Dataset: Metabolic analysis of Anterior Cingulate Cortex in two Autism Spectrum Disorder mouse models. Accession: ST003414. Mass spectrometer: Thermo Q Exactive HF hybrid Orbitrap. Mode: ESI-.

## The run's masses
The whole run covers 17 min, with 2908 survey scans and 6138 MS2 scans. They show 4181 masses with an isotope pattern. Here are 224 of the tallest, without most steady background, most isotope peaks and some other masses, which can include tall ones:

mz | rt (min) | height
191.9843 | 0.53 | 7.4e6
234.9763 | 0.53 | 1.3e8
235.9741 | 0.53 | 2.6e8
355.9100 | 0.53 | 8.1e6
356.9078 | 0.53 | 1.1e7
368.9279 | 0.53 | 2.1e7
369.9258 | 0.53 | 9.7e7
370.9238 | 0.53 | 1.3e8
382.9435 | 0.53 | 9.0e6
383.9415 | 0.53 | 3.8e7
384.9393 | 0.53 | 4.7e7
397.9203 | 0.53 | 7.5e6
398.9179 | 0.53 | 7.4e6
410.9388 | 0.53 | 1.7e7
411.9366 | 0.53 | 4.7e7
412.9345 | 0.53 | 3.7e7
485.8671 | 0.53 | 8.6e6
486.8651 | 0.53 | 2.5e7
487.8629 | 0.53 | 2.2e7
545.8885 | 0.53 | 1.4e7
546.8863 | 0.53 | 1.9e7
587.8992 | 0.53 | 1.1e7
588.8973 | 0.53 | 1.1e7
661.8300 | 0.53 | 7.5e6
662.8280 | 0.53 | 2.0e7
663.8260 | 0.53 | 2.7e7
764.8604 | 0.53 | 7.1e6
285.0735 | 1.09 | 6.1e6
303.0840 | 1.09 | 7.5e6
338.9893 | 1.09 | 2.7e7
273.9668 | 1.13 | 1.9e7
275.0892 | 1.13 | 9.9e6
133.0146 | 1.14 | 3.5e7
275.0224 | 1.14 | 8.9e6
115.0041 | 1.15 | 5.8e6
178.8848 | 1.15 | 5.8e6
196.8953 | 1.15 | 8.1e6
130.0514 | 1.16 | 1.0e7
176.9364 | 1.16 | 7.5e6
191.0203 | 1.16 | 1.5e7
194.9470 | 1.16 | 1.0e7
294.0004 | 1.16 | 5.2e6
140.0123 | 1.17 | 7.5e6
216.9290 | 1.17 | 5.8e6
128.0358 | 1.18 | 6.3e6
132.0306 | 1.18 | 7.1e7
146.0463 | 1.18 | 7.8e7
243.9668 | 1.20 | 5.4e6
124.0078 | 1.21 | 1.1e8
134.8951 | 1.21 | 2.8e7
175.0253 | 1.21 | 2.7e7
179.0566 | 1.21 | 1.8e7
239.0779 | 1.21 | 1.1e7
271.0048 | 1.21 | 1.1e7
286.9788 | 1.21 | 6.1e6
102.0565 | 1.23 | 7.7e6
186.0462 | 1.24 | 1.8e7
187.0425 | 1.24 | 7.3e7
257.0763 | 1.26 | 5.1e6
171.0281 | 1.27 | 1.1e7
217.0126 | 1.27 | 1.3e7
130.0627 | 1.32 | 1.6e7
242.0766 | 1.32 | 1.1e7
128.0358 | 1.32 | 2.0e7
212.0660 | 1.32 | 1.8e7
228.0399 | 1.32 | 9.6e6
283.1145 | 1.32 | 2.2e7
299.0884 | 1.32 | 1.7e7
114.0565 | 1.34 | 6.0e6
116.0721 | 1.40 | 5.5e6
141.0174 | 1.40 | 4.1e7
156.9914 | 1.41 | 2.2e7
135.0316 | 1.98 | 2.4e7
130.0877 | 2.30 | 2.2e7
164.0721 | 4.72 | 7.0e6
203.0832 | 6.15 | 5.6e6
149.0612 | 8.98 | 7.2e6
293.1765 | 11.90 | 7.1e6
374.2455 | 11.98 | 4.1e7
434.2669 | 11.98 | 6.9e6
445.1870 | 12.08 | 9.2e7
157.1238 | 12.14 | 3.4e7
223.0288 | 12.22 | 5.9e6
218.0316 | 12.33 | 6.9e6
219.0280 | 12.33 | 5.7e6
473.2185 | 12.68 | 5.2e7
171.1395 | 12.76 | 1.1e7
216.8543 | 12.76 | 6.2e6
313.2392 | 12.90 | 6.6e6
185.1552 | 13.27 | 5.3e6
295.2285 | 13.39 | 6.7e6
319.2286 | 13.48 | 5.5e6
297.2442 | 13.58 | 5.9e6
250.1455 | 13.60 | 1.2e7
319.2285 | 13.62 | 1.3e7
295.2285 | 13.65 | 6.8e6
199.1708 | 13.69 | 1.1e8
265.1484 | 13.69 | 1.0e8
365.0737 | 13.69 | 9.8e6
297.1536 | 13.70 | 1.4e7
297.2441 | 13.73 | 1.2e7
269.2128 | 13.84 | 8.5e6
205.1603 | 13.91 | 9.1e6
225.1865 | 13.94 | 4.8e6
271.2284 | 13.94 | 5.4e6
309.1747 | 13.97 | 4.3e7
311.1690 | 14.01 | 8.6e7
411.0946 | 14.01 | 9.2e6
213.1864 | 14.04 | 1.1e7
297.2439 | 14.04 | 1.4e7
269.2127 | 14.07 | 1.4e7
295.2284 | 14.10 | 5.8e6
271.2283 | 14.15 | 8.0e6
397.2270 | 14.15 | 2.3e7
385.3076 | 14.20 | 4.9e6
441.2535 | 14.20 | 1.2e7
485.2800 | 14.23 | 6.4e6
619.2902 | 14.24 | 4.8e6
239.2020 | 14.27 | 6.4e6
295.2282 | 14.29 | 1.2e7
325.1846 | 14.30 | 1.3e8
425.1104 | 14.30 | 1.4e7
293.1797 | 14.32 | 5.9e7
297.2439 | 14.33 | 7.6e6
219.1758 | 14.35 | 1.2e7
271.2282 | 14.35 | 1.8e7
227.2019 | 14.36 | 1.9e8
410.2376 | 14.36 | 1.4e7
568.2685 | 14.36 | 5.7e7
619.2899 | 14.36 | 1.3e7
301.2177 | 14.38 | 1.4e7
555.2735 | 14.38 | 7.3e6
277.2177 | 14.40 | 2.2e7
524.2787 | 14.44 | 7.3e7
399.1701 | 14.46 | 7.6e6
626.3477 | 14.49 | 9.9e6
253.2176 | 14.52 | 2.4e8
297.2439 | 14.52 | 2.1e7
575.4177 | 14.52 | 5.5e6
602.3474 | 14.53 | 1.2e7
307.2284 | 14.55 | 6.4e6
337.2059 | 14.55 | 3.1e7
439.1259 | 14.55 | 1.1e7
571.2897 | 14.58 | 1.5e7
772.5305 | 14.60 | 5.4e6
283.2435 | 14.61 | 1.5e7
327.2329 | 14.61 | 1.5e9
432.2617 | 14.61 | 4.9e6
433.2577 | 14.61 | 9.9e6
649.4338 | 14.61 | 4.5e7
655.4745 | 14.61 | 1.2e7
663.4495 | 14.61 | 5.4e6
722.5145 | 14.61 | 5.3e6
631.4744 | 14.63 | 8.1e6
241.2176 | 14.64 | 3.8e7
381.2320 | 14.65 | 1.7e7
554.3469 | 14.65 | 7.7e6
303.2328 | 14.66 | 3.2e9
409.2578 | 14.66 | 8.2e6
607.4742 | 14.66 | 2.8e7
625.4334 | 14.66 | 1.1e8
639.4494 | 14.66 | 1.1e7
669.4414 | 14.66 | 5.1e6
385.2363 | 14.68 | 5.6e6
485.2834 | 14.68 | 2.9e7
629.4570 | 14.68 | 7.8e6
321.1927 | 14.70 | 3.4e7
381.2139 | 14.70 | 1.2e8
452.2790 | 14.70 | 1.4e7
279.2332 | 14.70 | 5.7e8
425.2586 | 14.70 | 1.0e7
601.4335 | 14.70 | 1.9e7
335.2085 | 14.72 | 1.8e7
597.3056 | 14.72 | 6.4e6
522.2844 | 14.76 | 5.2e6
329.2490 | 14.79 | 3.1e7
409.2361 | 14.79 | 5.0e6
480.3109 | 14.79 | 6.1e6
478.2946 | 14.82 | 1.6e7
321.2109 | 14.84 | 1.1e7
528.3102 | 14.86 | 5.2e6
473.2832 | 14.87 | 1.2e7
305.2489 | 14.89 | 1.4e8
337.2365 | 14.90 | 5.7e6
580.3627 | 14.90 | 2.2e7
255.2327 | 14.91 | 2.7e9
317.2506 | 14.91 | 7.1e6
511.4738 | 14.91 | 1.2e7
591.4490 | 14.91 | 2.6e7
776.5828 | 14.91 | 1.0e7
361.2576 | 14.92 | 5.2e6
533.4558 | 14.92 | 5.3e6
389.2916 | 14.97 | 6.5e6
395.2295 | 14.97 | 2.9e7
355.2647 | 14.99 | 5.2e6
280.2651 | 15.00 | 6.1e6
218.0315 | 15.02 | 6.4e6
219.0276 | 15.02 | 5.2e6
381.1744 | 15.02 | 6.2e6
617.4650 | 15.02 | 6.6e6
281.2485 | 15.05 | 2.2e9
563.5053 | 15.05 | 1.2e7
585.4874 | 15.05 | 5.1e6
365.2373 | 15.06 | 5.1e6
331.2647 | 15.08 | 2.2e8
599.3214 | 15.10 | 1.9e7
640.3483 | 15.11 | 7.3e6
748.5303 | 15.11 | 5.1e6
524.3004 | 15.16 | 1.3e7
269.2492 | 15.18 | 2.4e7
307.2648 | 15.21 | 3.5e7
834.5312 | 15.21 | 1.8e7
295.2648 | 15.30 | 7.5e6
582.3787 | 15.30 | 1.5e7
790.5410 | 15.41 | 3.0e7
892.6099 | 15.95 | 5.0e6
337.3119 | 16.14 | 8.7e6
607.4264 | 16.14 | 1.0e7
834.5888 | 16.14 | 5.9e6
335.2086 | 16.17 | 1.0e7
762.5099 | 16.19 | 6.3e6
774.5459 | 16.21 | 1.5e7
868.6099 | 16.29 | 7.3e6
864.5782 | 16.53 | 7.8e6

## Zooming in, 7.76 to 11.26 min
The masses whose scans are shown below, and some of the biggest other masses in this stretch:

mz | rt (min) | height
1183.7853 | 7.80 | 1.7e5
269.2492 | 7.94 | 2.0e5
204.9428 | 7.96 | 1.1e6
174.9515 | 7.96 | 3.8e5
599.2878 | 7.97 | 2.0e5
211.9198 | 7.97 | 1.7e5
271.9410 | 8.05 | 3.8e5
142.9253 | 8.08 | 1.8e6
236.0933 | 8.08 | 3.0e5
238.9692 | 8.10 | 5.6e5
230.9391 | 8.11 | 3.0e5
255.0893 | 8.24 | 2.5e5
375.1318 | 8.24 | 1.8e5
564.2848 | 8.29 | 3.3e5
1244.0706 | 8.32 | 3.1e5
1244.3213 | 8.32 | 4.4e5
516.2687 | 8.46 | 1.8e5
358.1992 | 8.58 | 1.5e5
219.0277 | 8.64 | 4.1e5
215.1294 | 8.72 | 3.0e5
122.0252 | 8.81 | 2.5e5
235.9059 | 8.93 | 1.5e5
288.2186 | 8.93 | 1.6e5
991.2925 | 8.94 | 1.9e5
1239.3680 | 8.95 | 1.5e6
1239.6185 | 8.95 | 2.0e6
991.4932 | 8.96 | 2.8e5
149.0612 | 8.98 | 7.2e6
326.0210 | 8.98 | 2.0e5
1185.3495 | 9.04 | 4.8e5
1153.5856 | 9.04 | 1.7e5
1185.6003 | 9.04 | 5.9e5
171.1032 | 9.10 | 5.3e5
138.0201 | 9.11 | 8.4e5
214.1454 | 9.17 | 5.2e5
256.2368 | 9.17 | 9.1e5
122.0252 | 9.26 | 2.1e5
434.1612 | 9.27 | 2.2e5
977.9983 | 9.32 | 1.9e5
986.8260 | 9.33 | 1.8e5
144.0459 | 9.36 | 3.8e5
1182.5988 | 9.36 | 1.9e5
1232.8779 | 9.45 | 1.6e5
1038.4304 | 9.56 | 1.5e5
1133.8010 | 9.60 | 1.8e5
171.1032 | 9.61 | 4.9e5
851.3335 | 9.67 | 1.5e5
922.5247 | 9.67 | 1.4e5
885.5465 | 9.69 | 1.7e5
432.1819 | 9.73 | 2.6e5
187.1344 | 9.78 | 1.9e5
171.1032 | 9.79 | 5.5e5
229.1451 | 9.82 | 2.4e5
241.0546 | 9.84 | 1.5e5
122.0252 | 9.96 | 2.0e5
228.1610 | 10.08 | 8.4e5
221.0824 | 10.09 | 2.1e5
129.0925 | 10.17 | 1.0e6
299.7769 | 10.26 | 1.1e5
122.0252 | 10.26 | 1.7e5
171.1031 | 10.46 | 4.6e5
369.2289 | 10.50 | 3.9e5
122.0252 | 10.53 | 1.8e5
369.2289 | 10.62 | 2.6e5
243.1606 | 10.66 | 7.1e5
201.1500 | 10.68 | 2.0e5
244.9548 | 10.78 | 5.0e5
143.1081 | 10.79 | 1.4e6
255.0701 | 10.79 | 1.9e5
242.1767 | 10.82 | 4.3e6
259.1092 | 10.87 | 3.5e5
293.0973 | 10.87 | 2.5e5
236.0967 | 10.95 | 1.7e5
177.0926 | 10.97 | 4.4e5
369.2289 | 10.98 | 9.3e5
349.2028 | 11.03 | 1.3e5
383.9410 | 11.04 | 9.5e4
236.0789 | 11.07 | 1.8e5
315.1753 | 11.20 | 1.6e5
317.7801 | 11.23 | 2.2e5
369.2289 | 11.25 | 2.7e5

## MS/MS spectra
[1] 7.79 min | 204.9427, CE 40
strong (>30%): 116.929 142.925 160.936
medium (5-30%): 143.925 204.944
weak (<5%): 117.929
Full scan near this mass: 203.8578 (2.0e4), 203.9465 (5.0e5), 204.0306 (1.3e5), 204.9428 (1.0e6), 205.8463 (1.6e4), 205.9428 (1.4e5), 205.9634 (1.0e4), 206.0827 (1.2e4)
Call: Reads as inorganic or metal-containing ion. (p = 0.80)

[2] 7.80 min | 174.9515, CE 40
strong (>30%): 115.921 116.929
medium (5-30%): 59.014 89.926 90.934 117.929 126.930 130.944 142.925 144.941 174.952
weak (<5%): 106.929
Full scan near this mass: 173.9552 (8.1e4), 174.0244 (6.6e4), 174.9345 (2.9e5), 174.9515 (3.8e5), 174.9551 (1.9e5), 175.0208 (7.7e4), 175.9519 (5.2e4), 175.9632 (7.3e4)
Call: Reads as inorganic or metal-containing ion. (p = 0.80) The spectrum may be mixed.

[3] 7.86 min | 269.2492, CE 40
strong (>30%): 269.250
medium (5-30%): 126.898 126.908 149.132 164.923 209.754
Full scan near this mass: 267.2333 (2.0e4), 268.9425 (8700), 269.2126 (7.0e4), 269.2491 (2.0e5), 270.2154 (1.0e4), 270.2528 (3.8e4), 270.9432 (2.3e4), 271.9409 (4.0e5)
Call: Best ion formula, uncertain: C17H33O2-.

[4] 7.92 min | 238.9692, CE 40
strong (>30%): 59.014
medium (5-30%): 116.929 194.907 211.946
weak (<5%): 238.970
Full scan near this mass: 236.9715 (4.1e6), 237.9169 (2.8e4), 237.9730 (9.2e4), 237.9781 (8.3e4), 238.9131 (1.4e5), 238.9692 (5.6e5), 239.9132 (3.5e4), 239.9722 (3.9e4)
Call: Formula candidates: C6H7O6S2-, score 0.31. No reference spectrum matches.

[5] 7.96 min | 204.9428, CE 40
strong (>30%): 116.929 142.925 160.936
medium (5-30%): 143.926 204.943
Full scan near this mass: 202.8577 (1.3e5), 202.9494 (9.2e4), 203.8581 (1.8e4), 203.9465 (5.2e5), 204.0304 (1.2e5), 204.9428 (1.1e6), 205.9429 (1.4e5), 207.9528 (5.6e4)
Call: Reads as inorganic or metal-containing ion. (p = 0.80)

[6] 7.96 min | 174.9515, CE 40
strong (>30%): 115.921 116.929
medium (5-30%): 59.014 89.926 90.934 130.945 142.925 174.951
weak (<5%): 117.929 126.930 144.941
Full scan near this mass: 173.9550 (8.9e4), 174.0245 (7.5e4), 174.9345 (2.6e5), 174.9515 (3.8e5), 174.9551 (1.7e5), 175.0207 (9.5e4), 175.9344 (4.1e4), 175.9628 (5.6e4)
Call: Reads as inorganic or metal-containing ion. (p = 0.80) The spectrum may be mixed.

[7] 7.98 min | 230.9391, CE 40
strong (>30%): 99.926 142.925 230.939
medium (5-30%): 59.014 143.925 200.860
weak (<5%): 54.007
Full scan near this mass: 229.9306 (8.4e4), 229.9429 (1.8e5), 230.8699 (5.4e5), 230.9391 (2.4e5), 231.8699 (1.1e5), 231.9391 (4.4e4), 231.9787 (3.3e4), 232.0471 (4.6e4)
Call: Reads as inorganic or metal-containing ion. (p = 0.80) The spectrum may be mixed.

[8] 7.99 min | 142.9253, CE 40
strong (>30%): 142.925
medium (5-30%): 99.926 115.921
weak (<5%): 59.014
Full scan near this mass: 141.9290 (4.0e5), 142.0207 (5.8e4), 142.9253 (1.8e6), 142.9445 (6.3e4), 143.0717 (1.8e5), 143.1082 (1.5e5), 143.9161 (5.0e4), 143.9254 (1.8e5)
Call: Best ion formula, uncertain: C3BrN2-. A better scan would help confirm this.

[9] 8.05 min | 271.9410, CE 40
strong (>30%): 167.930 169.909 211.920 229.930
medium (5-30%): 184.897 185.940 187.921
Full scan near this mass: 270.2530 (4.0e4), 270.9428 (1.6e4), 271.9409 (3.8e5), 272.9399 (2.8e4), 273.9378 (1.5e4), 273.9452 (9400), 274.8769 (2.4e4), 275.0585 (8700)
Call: Reads as inorganic or metal-containing ion. (p = 0.80)

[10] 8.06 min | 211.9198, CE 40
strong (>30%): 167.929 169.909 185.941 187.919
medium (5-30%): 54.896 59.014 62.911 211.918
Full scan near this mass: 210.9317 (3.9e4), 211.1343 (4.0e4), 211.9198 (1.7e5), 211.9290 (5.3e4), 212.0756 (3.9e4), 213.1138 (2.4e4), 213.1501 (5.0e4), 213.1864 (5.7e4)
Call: Reads as inorganic or metal-containing ion. (p = 0.80)

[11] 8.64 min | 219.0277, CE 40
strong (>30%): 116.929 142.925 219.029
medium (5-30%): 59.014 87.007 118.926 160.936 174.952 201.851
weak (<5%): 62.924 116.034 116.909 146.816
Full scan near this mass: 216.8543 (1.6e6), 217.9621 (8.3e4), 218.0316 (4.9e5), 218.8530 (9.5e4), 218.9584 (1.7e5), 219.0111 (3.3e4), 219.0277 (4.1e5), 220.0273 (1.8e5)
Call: Reads as inorganic or metal-containing ion. (p = 0.80)

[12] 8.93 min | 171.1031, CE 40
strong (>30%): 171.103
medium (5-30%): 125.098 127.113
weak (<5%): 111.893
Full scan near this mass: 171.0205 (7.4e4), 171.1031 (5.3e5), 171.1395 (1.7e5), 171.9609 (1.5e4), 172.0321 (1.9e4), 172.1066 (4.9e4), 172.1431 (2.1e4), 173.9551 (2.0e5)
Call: The ion is C9H15O3-. (p = 0.99).
Peak formulas, by exact mass:
171.103 = C9H15O3- precursor
127.113 = C8H15O- loss of CO2
125.098 = C8H13O- loss of CH2O2

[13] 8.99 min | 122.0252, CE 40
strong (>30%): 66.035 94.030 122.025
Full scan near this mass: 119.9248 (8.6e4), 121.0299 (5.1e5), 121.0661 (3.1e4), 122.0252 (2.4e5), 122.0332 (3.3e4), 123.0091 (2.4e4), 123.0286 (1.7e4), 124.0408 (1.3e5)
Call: Ion C6H4NO2-, likely [M-H]- of C6H5NO2; structure open. (p = 0.99).
Ranked candidates for C6H5NO2 [M-H]-:
1H-pyrrole-2,5-dicarbaldehyde, O=Cc1ccc(C=O)[nH]1: 8%
1H-pyrrole-2,4-dicarbaldehyde, O=Cc1c[nH]c(C=O)c1: 5%
not listed: 87%
Peak formulas, by exact mass:
122.025 = C6H4NO2- precursor
94.030 = C5H4NO- loss of CO
66.035 = C4H4N- loss of C2O2

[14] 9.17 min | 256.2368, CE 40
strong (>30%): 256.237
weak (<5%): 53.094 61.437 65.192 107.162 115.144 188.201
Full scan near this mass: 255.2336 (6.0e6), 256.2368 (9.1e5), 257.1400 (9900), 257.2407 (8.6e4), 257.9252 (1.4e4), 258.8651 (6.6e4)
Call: Best ion formula, uncertain: C16H31O2-. What was isolated is the M+1 isotope of that ion.

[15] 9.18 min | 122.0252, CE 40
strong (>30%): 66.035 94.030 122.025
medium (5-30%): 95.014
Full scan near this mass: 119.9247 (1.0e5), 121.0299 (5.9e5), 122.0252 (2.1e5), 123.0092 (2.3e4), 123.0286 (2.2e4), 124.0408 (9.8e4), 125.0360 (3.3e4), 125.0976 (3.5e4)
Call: Ion C6H4NO2-, likely [M-H]- of C6H5NO2; structure open. (p = 0.93).
Ranked candidates for C6H5NO2 [M-H]-:
1-ethenylpyrrole-2,3-dione, C=CN1C=CC(=O)C1=O: 6%
3H-pyrrole-2,4-dicarbaldehyde, O=CC1=CN=C(C=O)C1: 3%
2-oxo-2-(1H-pyrrol-2-yl)acetaldehyde, O=CC(=O)c1ccc[nH]1: 3%
5-hydroxypyridine-2-carbaldehyde, O=Cc1ccc(O)cn1: 3%
not listed: 85%
Peak formulas, by exact mass:
122.025 = C6H4NO2- precursor
95.014 = C5H3O2- loss of HCN
94.030 = C5H4NO- loss of CO
66.035 = C4H4N- loss of C2O2

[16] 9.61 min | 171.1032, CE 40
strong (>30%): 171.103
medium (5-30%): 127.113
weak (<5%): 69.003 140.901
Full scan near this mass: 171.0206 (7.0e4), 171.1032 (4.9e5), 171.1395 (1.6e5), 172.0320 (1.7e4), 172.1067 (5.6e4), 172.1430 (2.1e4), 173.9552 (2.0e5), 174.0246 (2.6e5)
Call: The ion is C9H15O3-. (p = 0.98).
Peak formulas, by exact mass:
171.103 = C9H15O3- precursor
127.113 = C8H15O- loss of CO2

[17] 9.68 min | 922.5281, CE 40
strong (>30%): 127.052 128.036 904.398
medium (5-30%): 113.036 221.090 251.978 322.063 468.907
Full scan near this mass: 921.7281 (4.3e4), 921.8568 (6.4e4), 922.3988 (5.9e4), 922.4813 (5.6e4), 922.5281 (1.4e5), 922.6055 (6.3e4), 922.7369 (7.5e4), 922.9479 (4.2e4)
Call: No confident formula. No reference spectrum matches. The spectrum may be mixed.

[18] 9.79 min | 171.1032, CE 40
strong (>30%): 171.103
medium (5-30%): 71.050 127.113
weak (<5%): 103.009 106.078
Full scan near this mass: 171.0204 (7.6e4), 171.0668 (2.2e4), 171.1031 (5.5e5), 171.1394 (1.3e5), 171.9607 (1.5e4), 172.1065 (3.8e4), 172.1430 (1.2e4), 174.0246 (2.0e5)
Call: The ion is C9H15O3-. (p = 0.99).
Peak formulas, by exact mass:
171.103 = C9H15O3- precursor
127.113 = C8H15O- loss of CO2
71.050 = C4H7O- loss of C5H8O2

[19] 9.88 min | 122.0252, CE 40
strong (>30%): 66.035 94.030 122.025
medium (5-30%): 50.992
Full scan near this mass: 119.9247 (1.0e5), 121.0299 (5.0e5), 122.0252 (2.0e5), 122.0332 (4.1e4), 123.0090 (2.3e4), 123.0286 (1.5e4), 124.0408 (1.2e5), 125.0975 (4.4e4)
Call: Ion C6H4NO2-, likely [M-H]- of C6H5NO2; structure open. (p = 0.99).
Ranked candidates for C6H5NO2 [M-H]-:
1H-pyrrole-2,5-dicarbaldehyde, O=Cc1ccc(C=O)[nH]1: 11%
1H-pyrrole-2,4-dicarbaldehyde, O=Cc1c[nH]c(C=O)c1: 11%
1H-pyrrole-2,3-dicarbaldehyde, O=Cc1cc[nH]c1C=O: 4%
not listed: 74%
Peak formulas, by exact mass:
122.025 = C6H4NO2- precursor
94.030 = C5H4NO- loss of CO
66.035 = C4H4N- loss of C2O2

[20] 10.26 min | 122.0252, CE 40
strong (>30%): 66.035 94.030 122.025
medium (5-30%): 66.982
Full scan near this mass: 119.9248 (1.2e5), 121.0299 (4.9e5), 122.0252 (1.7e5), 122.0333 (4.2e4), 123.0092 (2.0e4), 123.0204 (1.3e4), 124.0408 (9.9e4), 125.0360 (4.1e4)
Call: Ion C6H4NO2-, likely [M-H]- of C6H5NO2; structure open. (p = 0.91).
Ranked candidates for C6H5NO2 [M-H]-:
3-Hydroxyisonicotinaldehyde, O=Cc1ccncc1O: 12%
4-oxo-1H-pyridine-2-carbaldehyde, O=Cc1cc(=O)cc[nH]1: 5%
2-methylpyridine-3,4-dione, CC1=NC=CC(=O)C1=O: 4%
not listed: 79%
Peak formulas, by exact mass:
122.025 = C6H4NO2- precursor
94.030 = C5H4NO- loss of CO
66.035 = C4H4N- loss of C2O2

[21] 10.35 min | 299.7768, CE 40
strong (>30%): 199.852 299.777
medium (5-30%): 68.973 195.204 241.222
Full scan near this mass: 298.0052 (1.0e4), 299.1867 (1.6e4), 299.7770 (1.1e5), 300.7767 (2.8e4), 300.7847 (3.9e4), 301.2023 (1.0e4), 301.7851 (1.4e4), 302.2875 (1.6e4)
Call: Reads as inorganic or metal-containing ion. (p = 0.65)

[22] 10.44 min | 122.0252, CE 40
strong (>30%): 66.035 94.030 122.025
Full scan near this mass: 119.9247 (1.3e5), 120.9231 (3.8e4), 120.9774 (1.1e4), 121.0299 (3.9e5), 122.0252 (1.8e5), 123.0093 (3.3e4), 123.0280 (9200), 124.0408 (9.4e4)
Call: Ion C6H4NO2-, likely [M-H]- of C6H5NO2; structure open. (p = 0.99).
Ranked candidates for C6H5NO2 [M-H]-:
1H-pyrrole-2,5-dicarbaldehyde, O=Cc1ccc(C=O)[nH]1: 8%
1H-pyrrole-2,4-dicarbaldehyde, O=Cc1c[nH]c(C=O)c1: 5%
not listed: 87%
Peak formulas, by exact mass:
122.025 = C6H4NO2- precursor
94.030 = C5H4NO- loss of CO
66.035 = C4H4N- loss of C2O2

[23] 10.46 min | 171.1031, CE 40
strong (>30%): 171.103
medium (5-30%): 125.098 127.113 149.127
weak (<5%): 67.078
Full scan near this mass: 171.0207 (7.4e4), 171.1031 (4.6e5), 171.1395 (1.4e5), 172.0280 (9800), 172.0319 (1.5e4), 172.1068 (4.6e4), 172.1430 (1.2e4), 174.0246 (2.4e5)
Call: The ion is C9H15O3-. (p = 0.99).
Peak formulas, by exact mass:
171.103 = C9H15O3- precursor
127.113 = C8H15O- loss of CO2
125.098 = C8H13O- loss of CH2O2

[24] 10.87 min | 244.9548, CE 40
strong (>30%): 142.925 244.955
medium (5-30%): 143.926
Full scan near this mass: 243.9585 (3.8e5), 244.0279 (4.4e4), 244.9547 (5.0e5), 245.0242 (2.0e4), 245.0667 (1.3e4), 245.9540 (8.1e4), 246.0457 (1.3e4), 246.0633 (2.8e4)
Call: Best formula C5H6BrF3N2O as [M-H]-; not identified further.
Peak formulas, by exact mass:
244.955 = C5H5BrF3N2O- precursor
142.925 = C3BrN2-

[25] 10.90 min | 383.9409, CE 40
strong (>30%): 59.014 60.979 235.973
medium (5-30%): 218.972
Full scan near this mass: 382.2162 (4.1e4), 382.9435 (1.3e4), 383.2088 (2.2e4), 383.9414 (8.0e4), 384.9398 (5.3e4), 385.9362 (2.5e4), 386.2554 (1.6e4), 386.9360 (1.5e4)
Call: Reads as inorganic or metal-containing ion. (p = 0.65)

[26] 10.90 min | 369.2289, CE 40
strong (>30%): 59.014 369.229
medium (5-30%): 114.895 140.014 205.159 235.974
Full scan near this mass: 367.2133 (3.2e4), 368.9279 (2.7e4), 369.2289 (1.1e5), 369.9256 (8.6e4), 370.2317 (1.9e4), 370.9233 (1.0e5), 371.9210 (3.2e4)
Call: The ion is C20H33O6-. (p = 0.92).
Ranked candidates for C19H32O4 [M+HCOO]-:
1-Acetoxy-2-hydroxy-16-heptadecyn-4-one, C#CCCCCCCCCCCCC(=O)CC(O)COC(C)=O: 25%
not listed: 75%
Peak formulas, by exact mass:
369.229 = C20H33O6- precursor
59.014 = C2H3O2-

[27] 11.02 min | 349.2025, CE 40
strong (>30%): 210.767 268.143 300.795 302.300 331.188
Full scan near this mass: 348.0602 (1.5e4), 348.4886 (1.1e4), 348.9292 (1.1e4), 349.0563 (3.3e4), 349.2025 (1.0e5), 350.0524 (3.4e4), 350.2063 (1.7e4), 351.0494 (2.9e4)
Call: Ion C20H29O5-, likely [M-H]- of C20H30O5; structure open. Some main peaks are unassigned, so the spectrum may be mixed.

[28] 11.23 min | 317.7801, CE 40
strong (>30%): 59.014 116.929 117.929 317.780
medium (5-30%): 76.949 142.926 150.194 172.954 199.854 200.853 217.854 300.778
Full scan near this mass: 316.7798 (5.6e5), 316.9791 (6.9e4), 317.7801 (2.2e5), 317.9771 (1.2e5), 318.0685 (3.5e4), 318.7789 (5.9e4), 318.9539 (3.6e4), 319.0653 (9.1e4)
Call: Reads as inorganic or metal-containing ion. (p = 0.80)

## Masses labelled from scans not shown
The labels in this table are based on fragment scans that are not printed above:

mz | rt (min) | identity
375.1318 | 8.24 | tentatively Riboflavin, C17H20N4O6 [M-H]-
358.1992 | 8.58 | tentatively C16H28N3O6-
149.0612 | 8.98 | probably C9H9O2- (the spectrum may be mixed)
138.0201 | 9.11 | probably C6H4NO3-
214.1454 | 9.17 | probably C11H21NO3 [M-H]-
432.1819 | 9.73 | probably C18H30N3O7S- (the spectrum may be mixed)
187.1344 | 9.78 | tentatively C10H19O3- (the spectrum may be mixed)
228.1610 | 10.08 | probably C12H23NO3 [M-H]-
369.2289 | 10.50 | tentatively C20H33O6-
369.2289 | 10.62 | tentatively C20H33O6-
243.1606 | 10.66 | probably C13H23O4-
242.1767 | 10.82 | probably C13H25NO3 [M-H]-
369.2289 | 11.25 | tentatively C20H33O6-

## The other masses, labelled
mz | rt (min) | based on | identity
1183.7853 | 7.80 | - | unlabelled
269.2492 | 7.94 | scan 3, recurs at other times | tentatively C17H33O2- (perhaps background, or a peak's tail)
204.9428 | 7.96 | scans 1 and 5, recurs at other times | probably an inorganic or metal-containing ion (perhaps background, or a peak's tail)
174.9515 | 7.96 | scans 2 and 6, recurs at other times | probably an inorganic or metal-containing ion (perhaps background, or a peak's tail)
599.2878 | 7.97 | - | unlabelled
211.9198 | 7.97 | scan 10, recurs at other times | probably an inorganic or metal-containing ion (perhaps background, or a peak's tail)
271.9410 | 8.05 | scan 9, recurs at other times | probably an inorganic or metal-containing ion (perhaps background, or a peak's tail)
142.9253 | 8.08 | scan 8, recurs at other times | tentatively C3BrN2- (perhaps background, or a peak's tail)
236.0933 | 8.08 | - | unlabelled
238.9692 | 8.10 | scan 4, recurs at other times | unlabelled (perhaps background, or a peak's tail)
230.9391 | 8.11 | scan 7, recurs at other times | probably an inorganic or metal-containing ion (perhaps background, or a peak's tail)
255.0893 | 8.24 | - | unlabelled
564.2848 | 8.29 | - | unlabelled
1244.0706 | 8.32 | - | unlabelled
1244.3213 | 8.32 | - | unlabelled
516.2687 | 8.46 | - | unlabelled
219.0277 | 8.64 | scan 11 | probably an inorganic or metal-containing ion
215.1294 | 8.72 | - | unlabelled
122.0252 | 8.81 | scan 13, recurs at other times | probably C6H5NO2 [M-H]- (perhaps background, or a peak's tail)
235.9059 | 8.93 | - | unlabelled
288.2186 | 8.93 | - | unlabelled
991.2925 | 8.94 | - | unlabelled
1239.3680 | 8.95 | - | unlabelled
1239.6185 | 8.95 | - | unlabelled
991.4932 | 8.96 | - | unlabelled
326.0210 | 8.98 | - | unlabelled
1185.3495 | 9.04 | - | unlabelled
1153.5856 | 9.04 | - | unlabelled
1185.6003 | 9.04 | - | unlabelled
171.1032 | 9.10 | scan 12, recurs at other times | C9H15O3- (perhaps background, or a peak's tail)
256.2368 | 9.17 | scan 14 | perhaps an isotope peak of C16H31O2-
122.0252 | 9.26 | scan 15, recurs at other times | probably C6H5NO2 [M-H]- (perhaps background, or a peak's tail)
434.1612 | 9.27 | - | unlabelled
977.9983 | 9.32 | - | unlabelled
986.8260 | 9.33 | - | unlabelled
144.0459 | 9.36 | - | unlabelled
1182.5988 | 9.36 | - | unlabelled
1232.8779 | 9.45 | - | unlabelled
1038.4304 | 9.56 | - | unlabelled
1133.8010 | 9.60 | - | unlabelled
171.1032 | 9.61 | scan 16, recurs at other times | C9H15O3- (perhaps background, or a peak's tail)
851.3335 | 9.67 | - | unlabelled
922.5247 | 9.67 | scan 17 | unlabelled
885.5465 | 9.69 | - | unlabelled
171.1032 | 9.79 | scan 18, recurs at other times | C9H15O3- (perhaps background, or a peak's tail)
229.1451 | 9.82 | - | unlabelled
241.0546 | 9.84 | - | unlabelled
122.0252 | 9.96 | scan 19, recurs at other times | probably C6H5NO2 [M-H]- (perhaps background, or a peak's tail)
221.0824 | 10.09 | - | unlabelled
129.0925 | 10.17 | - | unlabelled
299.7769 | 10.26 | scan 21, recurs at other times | probably an inorganic or metal-containing ion (perhaps background, or a peak's tail)
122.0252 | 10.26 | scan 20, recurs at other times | probably C6H5NO2 [M-H]- (perhaps background, or a peak's tail)
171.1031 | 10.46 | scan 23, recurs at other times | C9H15O3- (perhaps background, or a peak's tail)
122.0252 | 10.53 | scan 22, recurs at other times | probably C6H5NO2 [M-H]- (perhaps background, or a peak's tail)
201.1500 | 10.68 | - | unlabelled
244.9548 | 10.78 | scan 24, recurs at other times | probably C5H6BrF3N2O [M-H]- (perhaps background, or a peak's tail)
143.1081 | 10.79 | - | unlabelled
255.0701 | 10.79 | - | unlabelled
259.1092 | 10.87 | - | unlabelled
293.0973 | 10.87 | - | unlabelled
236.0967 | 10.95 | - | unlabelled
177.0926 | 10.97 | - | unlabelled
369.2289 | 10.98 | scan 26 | C20H33O6-
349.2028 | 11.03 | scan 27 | probably C20H30O5 [M-H]- (the spectrum may be mixed)
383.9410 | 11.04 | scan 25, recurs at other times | probably an inorganic or metal-containing ion (perhaps background, or a peak's tail)
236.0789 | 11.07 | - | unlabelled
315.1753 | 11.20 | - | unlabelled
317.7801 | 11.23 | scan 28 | probably an inorganic or metal-containing ion